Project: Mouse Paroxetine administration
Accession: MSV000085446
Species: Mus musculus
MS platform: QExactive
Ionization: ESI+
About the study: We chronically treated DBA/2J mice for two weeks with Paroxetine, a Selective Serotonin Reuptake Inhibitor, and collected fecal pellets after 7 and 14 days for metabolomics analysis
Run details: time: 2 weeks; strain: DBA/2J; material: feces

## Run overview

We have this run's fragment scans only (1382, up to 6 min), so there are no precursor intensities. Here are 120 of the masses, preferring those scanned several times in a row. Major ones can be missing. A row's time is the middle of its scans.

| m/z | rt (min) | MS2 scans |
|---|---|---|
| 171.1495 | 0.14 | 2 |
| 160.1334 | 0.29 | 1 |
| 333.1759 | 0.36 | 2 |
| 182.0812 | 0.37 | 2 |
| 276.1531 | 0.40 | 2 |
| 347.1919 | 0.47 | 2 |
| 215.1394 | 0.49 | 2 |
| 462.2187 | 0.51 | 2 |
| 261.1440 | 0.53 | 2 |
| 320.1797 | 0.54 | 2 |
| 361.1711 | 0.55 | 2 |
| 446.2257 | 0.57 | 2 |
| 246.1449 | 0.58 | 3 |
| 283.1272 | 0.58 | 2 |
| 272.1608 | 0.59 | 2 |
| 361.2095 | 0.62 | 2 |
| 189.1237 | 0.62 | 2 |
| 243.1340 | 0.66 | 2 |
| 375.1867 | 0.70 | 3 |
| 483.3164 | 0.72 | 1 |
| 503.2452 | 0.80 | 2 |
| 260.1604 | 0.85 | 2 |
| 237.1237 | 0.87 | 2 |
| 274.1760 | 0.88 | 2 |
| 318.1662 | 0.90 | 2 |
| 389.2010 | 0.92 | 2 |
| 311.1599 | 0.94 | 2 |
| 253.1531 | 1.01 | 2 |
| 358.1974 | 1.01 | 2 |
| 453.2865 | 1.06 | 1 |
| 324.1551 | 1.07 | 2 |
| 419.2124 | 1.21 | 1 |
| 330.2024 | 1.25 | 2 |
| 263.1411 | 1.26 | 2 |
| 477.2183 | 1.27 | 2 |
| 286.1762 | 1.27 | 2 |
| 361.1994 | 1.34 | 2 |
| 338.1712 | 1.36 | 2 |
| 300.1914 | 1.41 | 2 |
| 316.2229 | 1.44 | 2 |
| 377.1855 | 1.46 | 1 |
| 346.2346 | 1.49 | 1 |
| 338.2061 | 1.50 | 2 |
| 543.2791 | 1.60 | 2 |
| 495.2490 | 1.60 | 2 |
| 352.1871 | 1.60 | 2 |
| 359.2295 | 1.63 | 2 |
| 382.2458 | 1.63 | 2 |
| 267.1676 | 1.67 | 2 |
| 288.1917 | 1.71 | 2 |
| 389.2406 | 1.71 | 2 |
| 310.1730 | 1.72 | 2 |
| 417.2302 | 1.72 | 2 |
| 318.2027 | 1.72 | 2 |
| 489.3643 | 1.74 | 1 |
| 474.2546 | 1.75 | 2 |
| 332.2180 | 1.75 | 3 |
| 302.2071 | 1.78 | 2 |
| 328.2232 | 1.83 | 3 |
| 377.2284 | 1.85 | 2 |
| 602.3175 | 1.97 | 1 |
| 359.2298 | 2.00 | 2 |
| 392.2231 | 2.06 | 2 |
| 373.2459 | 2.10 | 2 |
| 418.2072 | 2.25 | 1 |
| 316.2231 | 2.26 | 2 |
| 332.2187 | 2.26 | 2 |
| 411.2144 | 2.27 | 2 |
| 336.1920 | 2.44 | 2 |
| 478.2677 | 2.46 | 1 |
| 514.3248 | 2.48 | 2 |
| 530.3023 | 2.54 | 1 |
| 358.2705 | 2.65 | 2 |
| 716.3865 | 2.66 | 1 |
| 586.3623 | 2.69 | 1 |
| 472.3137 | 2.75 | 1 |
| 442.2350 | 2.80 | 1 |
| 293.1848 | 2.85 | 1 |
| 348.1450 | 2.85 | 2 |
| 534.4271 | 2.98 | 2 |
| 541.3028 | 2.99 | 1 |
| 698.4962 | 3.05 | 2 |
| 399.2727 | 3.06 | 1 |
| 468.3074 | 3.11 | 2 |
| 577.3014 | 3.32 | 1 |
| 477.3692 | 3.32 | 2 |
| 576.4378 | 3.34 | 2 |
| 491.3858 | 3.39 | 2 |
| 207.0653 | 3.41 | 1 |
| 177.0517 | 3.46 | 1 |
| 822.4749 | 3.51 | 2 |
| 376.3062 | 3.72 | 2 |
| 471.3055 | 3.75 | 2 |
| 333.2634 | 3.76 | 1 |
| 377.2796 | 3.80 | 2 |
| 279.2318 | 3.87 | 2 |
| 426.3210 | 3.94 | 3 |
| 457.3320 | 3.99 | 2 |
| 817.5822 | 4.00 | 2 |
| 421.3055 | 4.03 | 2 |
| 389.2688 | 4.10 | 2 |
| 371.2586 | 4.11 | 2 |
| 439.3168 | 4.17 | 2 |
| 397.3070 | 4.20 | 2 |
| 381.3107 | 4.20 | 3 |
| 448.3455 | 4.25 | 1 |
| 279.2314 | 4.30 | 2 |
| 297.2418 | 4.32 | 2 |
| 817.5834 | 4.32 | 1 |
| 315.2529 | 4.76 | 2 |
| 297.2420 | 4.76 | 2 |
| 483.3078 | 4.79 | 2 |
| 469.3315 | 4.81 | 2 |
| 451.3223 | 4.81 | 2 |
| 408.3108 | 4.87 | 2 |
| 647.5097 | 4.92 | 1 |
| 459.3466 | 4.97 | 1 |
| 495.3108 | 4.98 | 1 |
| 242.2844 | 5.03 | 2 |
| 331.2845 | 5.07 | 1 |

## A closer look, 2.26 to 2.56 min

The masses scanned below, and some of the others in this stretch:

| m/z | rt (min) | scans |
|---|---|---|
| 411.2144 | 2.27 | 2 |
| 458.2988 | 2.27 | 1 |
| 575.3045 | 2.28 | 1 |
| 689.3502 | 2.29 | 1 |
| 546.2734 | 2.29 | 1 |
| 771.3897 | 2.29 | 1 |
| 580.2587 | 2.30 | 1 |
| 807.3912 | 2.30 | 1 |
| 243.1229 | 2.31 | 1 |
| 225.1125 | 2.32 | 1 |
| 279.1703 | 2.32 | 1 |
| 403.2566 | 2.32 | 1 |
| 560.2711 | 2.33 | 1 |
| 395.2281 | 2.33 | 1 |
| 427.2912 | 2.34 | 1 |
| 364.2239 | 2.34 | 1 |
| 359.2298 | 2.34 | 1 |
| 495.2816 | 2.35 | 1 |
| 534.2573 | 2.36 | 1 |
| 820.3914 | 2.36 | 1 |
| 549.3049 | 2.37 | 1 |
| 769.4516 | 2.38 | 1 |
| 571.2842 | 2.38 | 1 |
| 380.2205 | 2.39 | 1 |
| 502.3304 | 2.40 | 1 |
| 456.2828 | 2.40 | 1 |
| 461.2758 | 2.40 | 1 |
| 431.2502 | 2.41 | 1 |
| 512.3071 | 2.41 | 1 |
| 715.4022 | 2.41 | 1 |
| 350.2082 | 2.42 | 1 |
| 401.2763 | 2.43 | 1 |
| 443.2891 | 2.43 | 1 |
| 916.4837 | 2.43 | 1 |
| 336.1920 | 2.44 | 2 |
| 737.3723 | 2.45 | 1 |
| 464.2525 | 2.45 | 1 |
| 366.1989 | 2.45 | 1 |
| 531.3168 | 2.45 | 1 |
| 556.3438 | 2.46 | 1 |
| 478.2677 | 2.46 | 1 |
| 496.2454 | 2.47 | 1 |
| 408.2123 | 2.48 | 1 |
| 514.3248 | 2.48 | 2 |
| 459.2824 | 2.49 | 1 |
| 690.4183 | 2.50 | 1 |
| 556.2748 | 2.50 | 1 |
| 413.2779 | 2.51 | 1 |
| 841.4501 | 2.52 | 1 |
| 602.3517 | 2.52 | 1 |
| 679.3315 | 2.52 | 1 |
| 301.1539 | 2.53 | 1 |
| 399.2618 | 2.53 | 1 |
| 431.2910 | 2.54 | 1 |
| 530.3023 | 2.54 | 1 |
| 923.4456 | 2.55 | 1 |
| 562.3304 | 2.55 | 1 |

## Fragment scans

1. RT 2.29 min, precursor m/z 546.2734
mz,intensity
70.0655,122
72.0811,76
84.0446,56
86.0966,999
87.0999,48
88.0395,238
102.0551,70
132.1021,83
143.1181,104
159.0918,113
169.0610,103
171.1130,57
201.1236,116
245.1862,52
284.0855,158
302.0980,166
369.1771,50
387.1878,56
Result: Likely formula C23H39N5O10 ([M+H]+, ion C23H40N5O10+). Estimated probability 0.99.
Peak assignments:
  387.1878 C16H27N4O7+ (loss of C7H13NO3)
  302.0980 C11H16N3O7+
  245.1862 C12H25N2O3+
  201.1236 C9H17N2O3+
  171.1130 C8H15N2O2+
  169.0610 C7H9N2O3+
  159.0918 C10H11N2+
  143.1181 C7H15N2O+
  132.1021 C6H14NO2+
  102.0551 C4H8NO2+
  88.0395 C3H6NO2+
  86.0966 C5H12N+
  84.0446 C4H6NO+
  72.0811 C4H10N+
  70.0655 C4H8N+

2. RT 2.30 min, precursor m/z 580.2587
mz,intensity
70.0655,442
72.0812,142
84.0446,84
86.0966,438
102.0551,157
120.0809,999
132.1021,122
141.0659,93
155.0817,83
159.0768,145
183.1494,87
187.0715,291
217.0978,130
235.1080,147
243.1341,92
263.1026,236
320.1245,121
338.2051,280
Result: Likely formula C26H37N5O10 ([M+H]+, ion C26H38N5O10+). Estimated probability 0.97. Class: Polypeptides.
Peak assignments:
  320.1245 C15H18N3O5+
  263.1026 C13H15N2O4+
  243.1341 C11H19N2O4+
  235.1080 C12H15N2O3+
  217.0978 C12H13N2O2+
  187.0715 C7H11N2O4+
  183.1494 C10H19N2O+
  159.0768 C6H11N2O3+
  155.0817 C7H11N2O2+
  141.0659 C6H9N2O2+
  132.1021 C6H14NO2+
  102.0551 C4H8NO2+
  86.0966 C5H12N+
  84.0446 C4H6NO+
  72.0812 C4H10N+
  70.0655 C4H8N+

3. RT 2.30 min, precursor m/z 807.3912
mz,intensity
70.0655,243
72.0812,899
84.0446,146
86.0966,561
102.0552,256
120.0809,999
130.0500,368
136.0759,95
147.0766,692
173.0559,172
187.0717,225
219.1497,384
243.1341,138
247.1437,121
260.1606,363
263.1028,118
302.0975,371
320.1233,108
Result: Likely formula C36H54N8O13 ([M+H]+, ion C36H55N8O13+). Estimated probability 0.94.
Peak assignments:
  263.1028 C13H15N2O4+
  260.1606 C11H22N3O4+
  247.1437 C14H19N2O2+
  243.1341 C11H19N2O4+
  219.1497 C13H19N2O+
  187.0717 C7H11N2O4+
  173.0559 C6H9N2O4+
  147.0766 C5H11N2O3+
  136.0759 C8H10NO+
  130.0500 C5H8NO3+
  102.0552 C4H8NO2+
  86.0966 C5H12N+
  84.0446 C4H6NO+
  72.0812 C4H10N+
  70.0655 C4H8N+

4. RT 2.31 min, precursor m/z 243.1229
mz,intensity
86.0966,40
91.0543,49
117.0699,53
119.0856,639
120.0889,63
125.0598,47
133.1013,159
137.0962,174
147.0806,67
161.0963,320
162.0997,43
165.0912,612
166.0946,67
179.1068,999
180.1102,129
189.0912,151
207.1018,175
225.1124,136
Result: Likely formula C12H18O5 ([M+H]+, ion C12H19O5+). Estimated probability 0.88.
Peak assignments:
  225.1124 C12H17O4+ (loss of H2O)
  207.1018 C12H15O3+ (loss of 2 H2O)
  189.0912 C12H13O2+ (loss of 3 H2O)
  179.1068 C11H15O2+ (loss of CH2O2 + H2O)
  165.0912 C10H13O2+ (loss of C2H6O3)
  161.0963 C11H13O+
  147.0806 C10H11O+
  137.0962 C9H13O+ (loss of C3H6O4)
  133.1013 C10H13+ (loss of C2H6O5)
  125.0598 C7H9O2+ (loss of C5H10O3)
  119.0856 C9H11+ (loss of C3H8O5)
  117.0699 C9H9+
  91.0543 C7H7+ (loss of C5H12O5)

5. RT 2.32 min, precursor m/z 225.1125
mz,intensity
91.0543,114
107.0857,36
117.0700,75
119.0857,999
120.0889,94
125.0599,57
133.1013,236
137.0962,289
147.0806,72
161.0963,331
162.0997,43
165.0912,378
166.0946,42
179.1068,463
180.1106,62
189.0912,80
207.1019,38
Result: Comes out with scan 4, and the two masses fit one molecule, C12H18O5, as [M+H]+ there and [M+H-H2O]+ here. That would make the ion C12H17O4+.
Peak assignments:
  189.0912 C12H13O2+ (loss of 2 H2O)
  179.1068 C11H15O2+ (loss of CH2O2)
  165.0912 C10H13O2+ (loss of C2H4O2)
  161.0963 C11H13O+ (loss of CH2O2 + H2O)
  147.0806 C10H11O+ (loss of C2H6O3)
  137.0962 C9H13O+ (loss of C3H4O3)
  133.1013 C10H13+ (loss of C2H4O4)
  125.0599 C7H9O2+ (loss of C5H8O2)
  119.0857 C9H11+ (loss of C3H6O4)
  117.0700 C9H9+ (loss of C3H8O4)
  91.0543 C7H7+ (loss of C5H10O4)

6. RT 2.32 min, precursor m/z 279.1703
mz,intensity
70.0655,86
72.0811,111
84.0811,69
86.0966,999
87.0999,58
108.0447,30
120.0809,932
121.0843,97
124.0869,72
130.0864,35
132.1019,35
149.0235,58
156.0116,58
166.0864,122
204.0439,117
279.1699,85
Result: Putatively H-Leu-Phe-OH (C15H22N2O3, [M+H]+): CC(C)CC(N)C(=O)NC(Cc1ccccc1)C(=O)O Regioisomers cannot be ruled out by MS2. Class: Organic acids and derivatives / Carboxylic acids and derivatives.
Peak assignments:
  279.1699 precursor
  166.0864 C9H12NO2+ (loss of C6H11NO)
  149.0235 C8H5O3+ (loss of C7H18N2)
  132.1019 C6H14NO2+ (loss of C9H9NO)
  130.0864 C6H12NO2+ (loss of C9H11NO)
  86.0966 C5H12N+ (loss of C10H11NO3)
  84.0811 C5H10N+ (loss of C10H13NO3)
  72.0811 C4H10N+
  70.0655 C4H8N+

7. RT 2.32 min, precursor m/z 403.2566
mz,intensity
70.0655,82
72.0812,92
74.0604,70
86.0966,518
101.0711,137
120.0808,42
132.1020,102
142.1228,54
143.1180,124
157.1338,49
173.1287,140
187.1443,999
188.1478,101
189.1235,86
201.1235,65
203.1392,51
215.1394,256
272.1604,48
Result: Best ion formula, uncertain: C18H35N4O6+. Estimated probability 0.59.
Peak assignments:
  272.1604 C12H22N3O4+ (loss of C6H13NO2)
  215.1394 C10H19N2O3+ (loss of C8H16N2O3)
  203.1392 C9H19N2O3+
  201.1235 C9H17N2O3+
  189.1235 C8H17N2O3+
  187.1443 C9H19N2O2+
  173.1287 C8H17N2O2+
  157.1338 C8H17N2O+
  143.1180 C7H15N2O+
  142.1228 C8H16NO+
  132.1020 C6H14NO2+
  101.0711 C4H9N2O+
  86.0966 C5H12N+
  74.0604 C3H8NO+
  72.0812 C4H10N+
  70.0655 C4H8N+

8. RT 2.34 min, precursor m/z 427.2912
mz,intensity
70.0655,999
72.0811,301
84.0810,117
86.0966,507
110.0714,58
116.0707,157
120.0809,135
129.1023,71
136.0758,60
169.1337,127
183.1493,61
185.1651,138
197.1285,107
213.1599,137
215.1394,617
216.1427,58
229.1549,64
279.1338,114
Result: Likely formula C21H38N4O5 ([M+H]+, ion C21H39N4O5+). Estimated probability 0.98. Class: Polypeptides.
Peak assignments:
  229.1549 C11H21N2O3+ (loss of C10H18N2O2)
  215.1394 C10H19N2O3+
  213.1599 C11H21N2O2+
  197.1285 C10H17N2O2+
  185.1651 C10H21N2O+
  183.1493 C10H19N2O+
  169.1337 C9H17N2O+
  136.0758 C8H10NO+
  129.1023 C6H13N2O+
  116.0707 C5H10NO2+
  110.0714 C5H8N3+
  86.0966 C5H12N+
  84.0810 C5H10N+
  72.0811 C4H10N+
  70.0655 C4H8N+

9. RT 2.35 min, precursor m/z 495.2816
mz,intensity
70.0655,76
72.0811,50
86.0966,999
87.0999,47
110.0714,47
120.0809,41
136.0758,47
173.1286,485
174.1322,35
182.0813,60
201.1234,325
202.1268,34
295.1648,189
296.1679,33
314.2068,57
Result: Likely formula C24H38N4O7 ([M+H]+, ion C24H39N4O7+). Estimated probability 0.99. Class: Polypeptides.
Peak assignments:
  314.2068 C15H28N3O4+ (loss of C9H11NO3)
  295.1648 C15H23N2O4+
  201.1234 C9H17N2O3+
  182.0813 C9H12NO3+
  173.1286 C8H17N2O2+
  136.0758 C8H10NO+
  110.0714 C5H8N3+
  86.0966 C5H12N+
  72.0811 C4H10N+
  70.0655 C4H8N+
Chance of each structure for C24H38N4O7 [M+H]+:
  CCC(C)C(NC(=O)C(N)CO)C(=O)NC(C(=O)NC(Cc1ccc(O)cc1)C(=O)O)C(C)CC (in silico), p=6%
  CCC(C)C(NC(=O)C(N)CO)C(=O)NC(CC(C)C)C(=O)NC(Cc1ccc(O)cc1)C(=O)O (in silico), p=4%
  other, p=90%

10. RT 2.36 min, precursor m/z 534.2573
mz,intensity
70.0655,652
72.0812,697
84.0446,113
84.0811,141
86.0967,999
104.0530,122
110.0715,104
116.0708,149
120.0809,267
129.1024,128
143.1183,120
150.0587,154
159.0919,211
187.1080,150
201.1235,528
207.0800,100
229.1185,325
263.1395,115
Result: Likely formula C22H39N5O8S ([M+H]+, ion C22H40N5O8S+). Estimated probability 0.98. Class: Polypeptides.
Peak assignments:
  263.1395 C14H19N2O3+
  229.1185 C10H17N2O4+
  201.1235 C9H17N2O3+
  187.1080 C8H15N2O3+
  159.0919 C10H11N2+
  150.0587 C5H12NO2S+
  143.1183 C7H15N2O+
  129.1024 C6H13N2O+
  116.0708 C5H10NO2+
  110.0715 C5H8N3+
  104.0530 C4H10NS+
  86.0967 C5H12N+
  84.0811 C5H10N+
  84.0446 C4H6NO+
  72.0812 C4H10N+
  70.0655 C4H8N+

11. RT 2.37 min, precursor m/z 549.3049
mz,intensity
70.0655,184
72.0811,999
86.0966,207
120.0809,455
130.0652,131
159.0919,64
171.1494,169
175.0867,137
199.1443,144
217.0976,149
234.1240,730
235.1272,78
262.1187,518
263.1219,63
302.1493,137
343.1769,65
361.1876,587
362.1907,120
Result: Likely formula C26H40N6O7 ([M+H]+, ion C26H41N6O7+). Estimated probability 0.98.
Peak assignments:
  361.1876 C18H25N4O4+ (loss of C8H16N2O3)
  302.1493 C16H20N3O3+
  262.1187 C13H16N3O3+
  234.1240 C12H16N3O2+
  217.0976 C12H13N2O2+
  199.1443 C10H19N2O2+
  175.0867 C10H11N2O+
  171.1494 C9H19N2O+
  159.0919 C10H11N2+
  130.0652 C9H8N+
  86.0966 C5H12N+
  72.0811 C4H10N+
  70.0655 C4H8N+
Chance of each structure for C26H40N6O7 [M+H]+:
  CC(NC(=O)C(NC(=O)C(NC(=O)C(Cc1ccccc1)NC(=O)C(N)CC(N)=O)C(C)C)C(C)C)C(=O)O (in silico), p=20%
  CC(C)CC(NC(=O)C(NC(=O)C(Cc1ccccc1)NC(=O)C(N)CC(N)=O)C(C)C)C(=O)NCC(=O)O (in silico), p=3%
  other, p=77%

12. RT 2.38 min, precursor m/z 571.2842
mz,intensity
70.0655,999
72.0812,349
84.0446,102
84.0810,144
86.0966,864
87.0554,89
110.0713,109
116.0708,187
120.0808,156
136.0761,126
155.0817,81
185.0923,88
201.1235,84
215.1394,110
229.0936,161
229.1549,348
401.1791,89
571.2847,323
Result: Likely formula C26H40N6O7 ([M+Na]+, ion C26H40N6NaO7+). Another ion of the same compound would help confirm this. Estimated probability 0.91.
Peak assignments:
  571.2847 precursor
  229.1549 C11H21N2O3+
  229.0936 C8H13N4O4+
  215.1394 C10H19N2O3+
  201.1235 C9H17N2O3+
  185.0923 C8H13N2O3+
  155.0817 C7H11N2O2+
  136.0761 C8H10NO+
  116.0708 C5H10NO2+
  110.0713 C5H8N3+
  87.0554 C3H7N2O+
  86.0966 C5H12N+
  84.0810 C5H10N+
  84.0446 C4H6NO+
  72.0812 C4H10N+
  70.0655 C4H8N+

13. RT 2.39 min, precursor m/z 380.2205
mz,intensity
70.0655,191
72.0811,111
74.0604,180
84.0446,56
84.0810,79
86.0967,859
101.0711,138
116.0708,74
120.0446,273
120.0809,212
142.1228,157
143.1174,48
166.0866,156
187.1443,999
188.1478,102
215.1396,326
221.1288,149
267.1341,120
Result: Likely formula C19H29N3O5 ([M+H]+, ion C19H30N3O5+). Estimated probability 0.96. Class: Polypeptides.
Peak assignments:
  267.1341 C13H19N2O4+ (loss of C6H11NO)
  221.1288 C12H17N2O2+ (loss of C7H13NO3)
  215.1396 C10H19N2O3+ (loss of C9H11NO2)
  187.1443 C9H19N2O2+ (loss of C10H11NO3)
  166.0866 C9H12NO2+
  143.1174 C7H15N2O+
  142.1228 C8H16NO+
  120.0446 C7H6NO+
  116.0708 C5H10NO2+
  101.0711 C4H9N2O+
  86.0967 C5H12N+
  84.0810 C5H10N+
  84.0446 C4H6NO+
  74.0604 C3H8NO+
  72.0811 C4H10N+
  70.0655 C4H8N+
Chance of each structure for C19H29N3O5 [M+H]+:
  Thr-Ile-Phe, CCC(C)C(NC(=O)C(N)C(C)O)C(=O)NC(Cc1ccccc1)C(=O)O, p=44%
  Thr-Leu-Phe, CC(C)CC(NC(=O)C(N)C(C)O)C(=O)NC(Cc1ccccc1)C(=O)O, p=7%
  other, p=49%

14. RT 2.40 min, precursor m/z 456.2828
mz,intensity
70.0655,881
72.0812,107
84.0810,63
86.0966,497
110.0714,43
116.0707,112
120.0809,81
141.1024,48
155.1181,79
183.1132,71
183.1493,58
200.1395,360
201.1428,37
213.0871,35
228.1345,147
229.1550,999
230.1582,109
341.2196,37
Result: Likely formula C21H37N5O6 ([M+H]+, ion C21H38N5O6+). Estimated probability 0.98. Class: Polypeptides.
Peak assignments:
  229.1550 C11H21N2O3+
  228.1345 C10H18N3O3+
  200.1395 C9H18N3O2+
  183.1493 C10H19N2O+
  183.1132 C9H15N2O2+
  155.1181 C8H15N2O+
  141.1024 C7H13N2O+
  116.0707 C5H10NO2+
  110.0714 C5H8N3+
  86.0966 C5H12N+
  84.0810 C5H10N+
  72.0812 C4H10N+
  70.0655 C4H8N+

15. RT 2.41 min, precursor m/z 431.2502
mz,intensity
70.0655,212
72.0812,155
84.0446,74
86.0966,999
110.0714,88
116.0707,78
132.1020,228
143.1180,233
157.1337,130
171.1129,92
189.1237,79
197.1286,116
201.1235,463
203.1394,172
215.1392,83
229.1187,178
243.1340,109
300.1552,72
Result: Likely formula C19H34N4O7 ([M+H]+, ion C19H35N4O7+). Estimated probability 0.91.
Peak assignments:
  300.1552 C13H22N3O5+ (loss of C6H13NO2)
  243.1340 C11H19N2O4+ (loss of C8H16N2O3)
  229.1187 C10H17N2O4+
  215.1392 C10H19N2O3+
  203.1394 C9H19N2O3+
  201.1235 C9H17N2O3+
  197.1286 C10H17N2O2+
  189.1237 C8H17N2O3+
  171.1129 C8H15N2O2+
  157.1337 C8H17N2O+
  143.1180 C7H15N2O+
  132.1020 C6H14NO2+
  116.0707 C5H10NO2+
  110.0714 C5H8N3+
  86.0966 C5H12N+
  84.0446 C4H6NO+
  72.0812 C4H10N+
  70.0655 C4H8N+

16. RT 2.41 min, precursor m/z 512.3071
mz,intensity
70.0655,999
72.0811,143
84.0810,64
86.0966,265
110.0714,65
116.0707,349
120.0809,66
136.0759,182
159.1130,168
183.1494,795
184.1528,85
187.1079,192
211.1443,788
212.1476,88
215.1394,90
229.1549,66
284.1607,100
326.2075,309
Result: Elutes with scan 9, and together they fit one molecule, C24H38N4O7, as [M+H]+ there and [M+NH4]+ here. That would make the ion C24H42N5O7+.
Peak assignments:
  326.2075 C16H28N3O4+ (loss of C8H14N2O3)
  284.1607 C13H22N3O4+
  229.1549 C11H21N2O3+
  215.1394 C10H19N2O3+
  211.1443 C11H19N2O2+
  187.1079 C8H15N2O3+
  183.1494 C10H19N2O+
  159.1130 C7H15N2O2+
  136.0759 C8H10NO+
  116.0707 C5H10NO2+
  110.0714 C5H8N3+
  86.0966 C5H12N+
  84.0810 C5H10N+
  72.0811 C4H10N+
  70.0655 C4H8N+
Chance of each structure for C24H41N5O7 [M+H]+:
  CCC(C)C(NC(=O)C1CCCN1C(=O)C(NC(=O)C(N)CO)C(C)C)C(=O)N1CCCC1C(=O)O (in silico), p=7%
  CC(C)CC(NC(=O)C1CCCN1C(=O)C(NC(=O)C(N)CO)C(C)C)C(=O)N1CCCC1C(=O)O (in silico), p=6%
  other, p=87%

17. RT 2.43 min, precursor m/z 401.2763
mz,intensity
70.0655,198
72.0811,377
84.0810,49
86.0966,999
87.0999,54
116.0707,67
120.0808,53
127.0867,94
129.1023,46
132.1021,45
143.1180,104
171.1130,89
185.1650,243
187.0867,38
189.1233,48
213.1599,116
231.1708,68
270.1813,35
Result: Likely formula C19H36N4O5 ([M+H]+, ion C19H37N4O5+). Estimated probability 0.97. Class: Polypeptides.
Peak assignments:
  231.1708 C11H23N2O3+ (loss of C8H14N2O2)
  213.1599 C11H21N2O2+ (loss of C8H16N2O3)
  189.1233 C8H17N2O3+
  185.1650 C10H21N2O+
  171.1130 C8H15N2O2+
  143.1180 C7H15N2O+
  132.1021 C6H14NO2+
  129.1023 C6H13N2O+
  127.0867 C6H11N2O+
  116.0707 C5H10NO2+
  86.0966 C5H12N+
  84.0810 C5H10N+
  72.0811 C4H10N+
  70.0655 C4H8N+

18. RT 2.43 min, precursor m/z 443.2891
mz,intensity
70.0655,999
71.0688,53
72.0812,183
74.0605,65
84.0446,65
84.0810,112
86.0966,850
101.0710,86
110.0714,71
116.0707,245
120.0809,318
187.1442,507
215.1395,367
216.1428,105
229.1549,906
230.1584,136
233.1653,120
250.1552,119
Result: Likely formula C21H38N4O6 ([M+H]+, ion C21H39N4O6+). Estimated probability 0.99.
Peak assignments:
  250.1552 C13H20N3O2+ (loss of C8H19NO4)
  233.1653 C14H21N2O+
  229.1549 C11H21N2O3+
  215.1395 C10H19N2O3+
  187.1442 C9H19N2O2+
  116.0707 C5H10NO2+
  110.0714 C5H8N3+
  101.0710 C4H9N2O+
  86.0966 C5H12N+
  84.0810 C5H10N+
  84.0446 C4H6NO+
  74.0605 C3H8NO+
  72.0812 C4H10N+
  70.0655 C4H8N+

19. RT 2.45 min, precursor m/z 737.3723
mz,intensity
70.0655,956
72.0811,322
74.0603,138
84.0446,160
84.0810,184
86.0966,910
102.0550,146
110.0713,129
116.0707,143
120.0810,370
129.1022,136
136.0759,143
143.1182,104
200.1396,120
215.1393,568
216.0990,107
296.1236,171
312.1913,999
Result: Small ions: 143.1182 C7H15N2O+, 136.0759 C8H10NO+, 116.0707 C5H10NO2+, 110.0713 C5H8N3+, 102.0550 C4H8NO2+, 86.0966 C5H12N+, 84.0810 C5H10N+, 84.0446 C4H6NO+, 74.0603 C3H8NO+, 72.0811 C4H10N+, 70.0655 C4H8N+. Possible markers: 86.0966 (leucine or isoleucine immonium), 84.0810 (lysine or pipecolate immonium), 84.0446 (glutamate or glutamine fragment). No confident formula. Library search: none.

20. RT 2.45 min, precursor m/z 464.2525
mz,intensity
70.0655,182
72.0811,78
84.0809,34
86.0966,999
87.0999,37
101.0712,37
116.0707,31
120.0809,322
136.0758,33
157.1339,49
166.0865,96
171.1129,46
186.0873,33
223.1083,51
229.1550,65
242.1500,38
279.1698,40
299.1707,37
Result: Small ions: 86.0966 C5H12N+, 72.0811 C4H10N+, 70.0655 C4H8N+. Possible markers: 86.0966 (leucine or isoleucine immonium), 70.0655 (proline immonium). No confident formula. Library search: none.

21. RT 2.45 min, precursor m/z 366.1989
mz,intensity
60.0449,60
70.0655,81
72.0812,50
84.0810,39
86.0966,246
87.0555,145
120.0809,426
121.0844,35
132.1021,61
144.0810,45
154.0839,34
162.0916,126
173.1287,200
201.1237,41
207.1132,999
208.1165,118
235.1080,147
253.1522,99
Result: Small ions: 173.1287 C8H17N2O2+, 132.1021 C6H14NO2+, 87.0555 C3H7N2O+, 86.0966 C5H12N+, 72.0812 C4H10N+, 70.0655 C4H8N+, 60.0449 C2H6NO+. Possible markers: 86.0966 (leucine or isoleucine immonium). Tentative formulas, best first: C13H28N5O7+ 0.12. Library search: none.

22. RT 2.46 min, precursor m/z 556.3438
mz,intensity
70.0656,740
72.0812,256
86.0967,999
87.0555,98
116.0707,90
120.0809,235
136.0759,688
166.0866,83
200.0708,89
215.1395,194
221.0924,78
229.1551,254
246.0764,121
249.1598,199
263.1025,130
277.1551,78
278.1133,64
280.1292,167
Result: Small ions: 136.0759 C8H10NO+, 116.0707 C5H10NO2+, 87.0555 C3H7N2O+, 86.0967 C5H12N+, 72.0812 C4H10N+, 70.0656 C4H8N+. Possible markers: 136.0759 (tyrosine immonium), 86.0967 (leucine or isoleucine immonium), 70.0656 (proline immonium). No confident formula. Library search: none.

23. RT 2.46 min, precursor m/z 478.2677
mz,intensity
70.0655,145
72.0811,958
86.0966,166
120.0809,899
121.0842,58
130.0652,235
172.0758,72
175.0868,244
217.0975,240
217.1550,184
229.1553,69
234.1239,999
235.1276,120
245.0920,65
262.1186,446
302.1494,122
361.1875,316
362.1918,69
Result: Likely formula C23H35N5O6 ([M+H]+, ion C23H36N5O6+). Estimated probability 0.96. Class: Polypeptides.
Peak assignments:
  361.1875 C18H25N4O4+ (loss of C5H11NO2)
  302.1494 C16H20N3O3+ (loss of C7H16N2O3)
  262.1186 C13H16N3O3+
  245.0920 C13H13N2O3+
  234.1239 C12H16N3O2+
  229.1553 C11H21N2O3+
  217.1550 C10H21N2O3+
  217.0975 C12H13N2O2+
  175.0868 C10H11N2O+
  172.0758 C11H10NO+
  130.0652 C9H8N+
  86.0966 C5H12N+
  72.0811 C4H10N+
  70.0655 C4H8N+
Chance of each structure for C23H35N5O6 [M+H]+:
  CC(C)C(NC(=O)C(NC(=O)C(Cc1ccccc1)NC(=O)C(N)CC(N)=O)C(C)C)C(=O)O (in silico), p=22%
  other, p=78%

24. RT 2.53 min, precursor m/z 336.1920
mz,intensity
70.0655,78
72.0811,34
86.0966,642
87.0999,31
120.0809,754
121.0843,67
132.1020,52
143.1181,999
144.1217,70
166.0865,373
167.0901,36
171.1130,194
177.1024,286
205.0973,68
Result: [M+H]+ of C17H25N3O4; a weak lead is Gly-Leu-Phe, CC(C)CC(NC(=O)CN)C(=O)NC(Cc1ccccc1)C(=O)O or something close to it. Estimated probability 0.52. Class: Carboxylic acids and derivatives.
Peak assignments:
  205.0973 C11H13N2O2+ (loss of C6H13NO2)
  177.1024 C10H13N2O+ (loss of C7H13NO3)
  171.1130 C8H15N2O2+ (loss of C9H11NO2)
  166.0865 C9H12NO2+ (loss of C8H14N2O2)
  143.1181 C7H15N2O+ (loss of C10H11NO3)
  132.1020 C6H14NO2+
  86.0966 C5H12N+
  70.0655 C4H8N+
Chance of each structure for C17H25N3O4 [M+H]+:
  Gly-Leu-Phe, CC(C)CC(NC(=O)CN)C(=O)NC(Cc1ccccc1)C(=O)O, p=29%
  Gly-Phe-Leu, CC(C)CC(NC(=O)C(Cc1ccccc1)NC(=O)CN)C(=O)O, p=5%
  Gly-Phe-Ile, CCC(C)C(NC(=O)C(Cc1ccccc1)NC(=O)CN)C(=O)O, p=5%
  Gly-Ile-Phe, CCC(C)C(NC(=O)CN)C(=O)NC(Cc1ccccc1)C(=O)O, p=5%
  other, p=56%

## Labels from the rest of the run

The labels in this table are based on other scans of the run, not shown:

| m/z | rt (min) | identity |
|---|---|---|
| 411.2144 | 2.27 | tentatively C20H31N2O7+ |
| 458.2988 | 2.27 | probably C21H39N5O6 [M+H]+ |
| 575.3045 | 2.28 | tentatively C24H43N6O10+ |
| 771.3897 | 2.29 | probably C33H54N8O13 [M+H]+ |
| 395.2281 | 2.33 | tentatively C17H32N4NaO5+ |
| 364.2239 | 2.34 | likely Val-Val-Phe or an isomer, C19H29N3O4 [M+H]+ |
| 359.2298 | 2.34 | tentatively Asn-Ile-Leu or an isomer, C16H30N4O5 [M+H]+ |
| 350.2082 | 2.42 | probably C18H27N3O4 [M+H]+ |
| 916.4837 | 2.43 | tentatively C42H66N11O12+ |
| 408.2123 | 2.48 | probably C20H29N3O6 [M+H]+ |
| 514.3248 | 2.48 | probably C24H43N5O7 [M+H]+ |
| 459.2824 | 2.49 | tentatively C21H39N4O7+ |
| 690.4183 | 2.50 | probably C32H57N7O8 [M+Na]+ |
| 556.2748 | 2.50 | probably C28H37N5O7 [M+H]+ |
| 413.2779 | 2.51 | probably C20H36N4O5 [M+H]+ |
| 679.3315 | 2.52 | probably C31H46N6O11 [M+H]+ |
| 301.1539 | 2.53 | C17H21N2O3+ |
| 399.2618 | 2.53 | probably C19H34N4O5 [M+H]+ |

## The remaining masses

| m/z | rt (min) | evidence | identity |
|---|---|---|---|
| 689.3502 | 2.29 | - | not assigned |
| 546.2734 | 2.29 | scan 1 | probably C23H39N5O10 [M+H]+ |
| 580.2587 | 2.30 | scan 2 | probably C26H37N5O10 [M+H]+ |
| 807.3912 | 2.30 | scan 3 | probably C36H54N8O13 [M+H]+ |
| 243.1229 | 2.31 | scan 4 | probably C12H18O5 [M+H]+ |
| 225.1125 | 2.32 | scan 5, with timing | probably [M+H-H2O]+ of the molecule that gives 243.1229 (C12H18O5) |
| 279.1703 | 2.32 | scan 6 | putatively H-Leu-Phe-OH or an isomer, C15H22N2O3 [M+H]+ |
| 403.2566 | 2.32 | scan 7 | tentatively C18H35N4O6+ |
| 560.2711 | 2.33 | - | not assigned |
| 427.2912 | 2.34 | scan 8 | probably C21H38N4O5 [M+H]+ |
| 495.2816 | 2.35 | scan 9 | probably C24H38N4O7 [M+H]+ |
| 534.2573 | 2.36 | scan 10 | probably C22H39N5O8S [M+H]+ |
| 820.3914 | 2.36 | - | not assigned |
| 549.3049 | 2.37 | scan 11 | probably C26H40N6O7 [M+H]+ |
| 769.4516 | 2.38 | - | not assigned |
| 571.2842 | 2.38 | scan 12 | probably C26H40N6O7 [M+Na]+ |
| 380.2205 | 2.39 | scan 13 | probably C19H29N3O5 [M+H]+ |
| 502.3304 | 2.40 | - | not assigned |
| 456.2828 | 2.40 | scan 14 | probably C21H37N5O6 [M+H]+ |
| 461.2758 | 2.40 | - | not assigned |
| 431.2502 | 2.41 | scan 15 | probably C19H34N4O7 [M+H]+ |
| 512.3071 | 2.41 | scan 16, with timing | probably [M+NH4]+ of the molecule that gives 495.2816 (C24H38N4O7) |
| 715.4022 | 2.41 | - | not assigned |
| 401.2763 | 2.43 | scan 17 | probably C19H36N4O5 [M+H]+ |
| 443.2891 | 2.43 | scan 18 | probably C21H38N4O6 [M+H]+ |
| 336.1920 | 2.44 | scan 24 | tentatively Gly-Leu-Phe or an isomer, C17H25N3O4 [M+H]+ |
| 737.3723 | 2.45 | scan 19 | not assigned |
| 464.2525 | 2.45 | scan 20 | not assigned |
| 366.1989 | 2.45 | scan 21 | not assigned |
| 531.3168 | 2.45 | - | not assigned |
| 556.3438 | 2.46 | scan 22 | not assigned |
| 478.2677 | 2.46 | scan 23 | probably C23H35N5O6 [M+H]+ |
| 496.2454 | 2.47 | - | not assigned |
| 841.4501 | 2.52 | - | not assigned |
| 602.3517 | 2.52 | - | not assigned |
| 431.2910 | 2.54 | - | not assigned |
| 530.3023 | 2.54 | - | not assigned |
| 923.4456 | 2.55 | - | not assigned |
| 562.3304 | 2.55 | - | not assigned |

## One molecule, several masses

- At 2.31 min, 2 masses probably come from one molecule, C12H18O5: 243.1229 [M+H]+ and 225.1125 [M+H-H2O]+.
- At 2.35 min, 2 masses probably come from one molecule, C24H38N4O7: 495.2816 [M+H]+ and 512.3071 [M+NH4]+.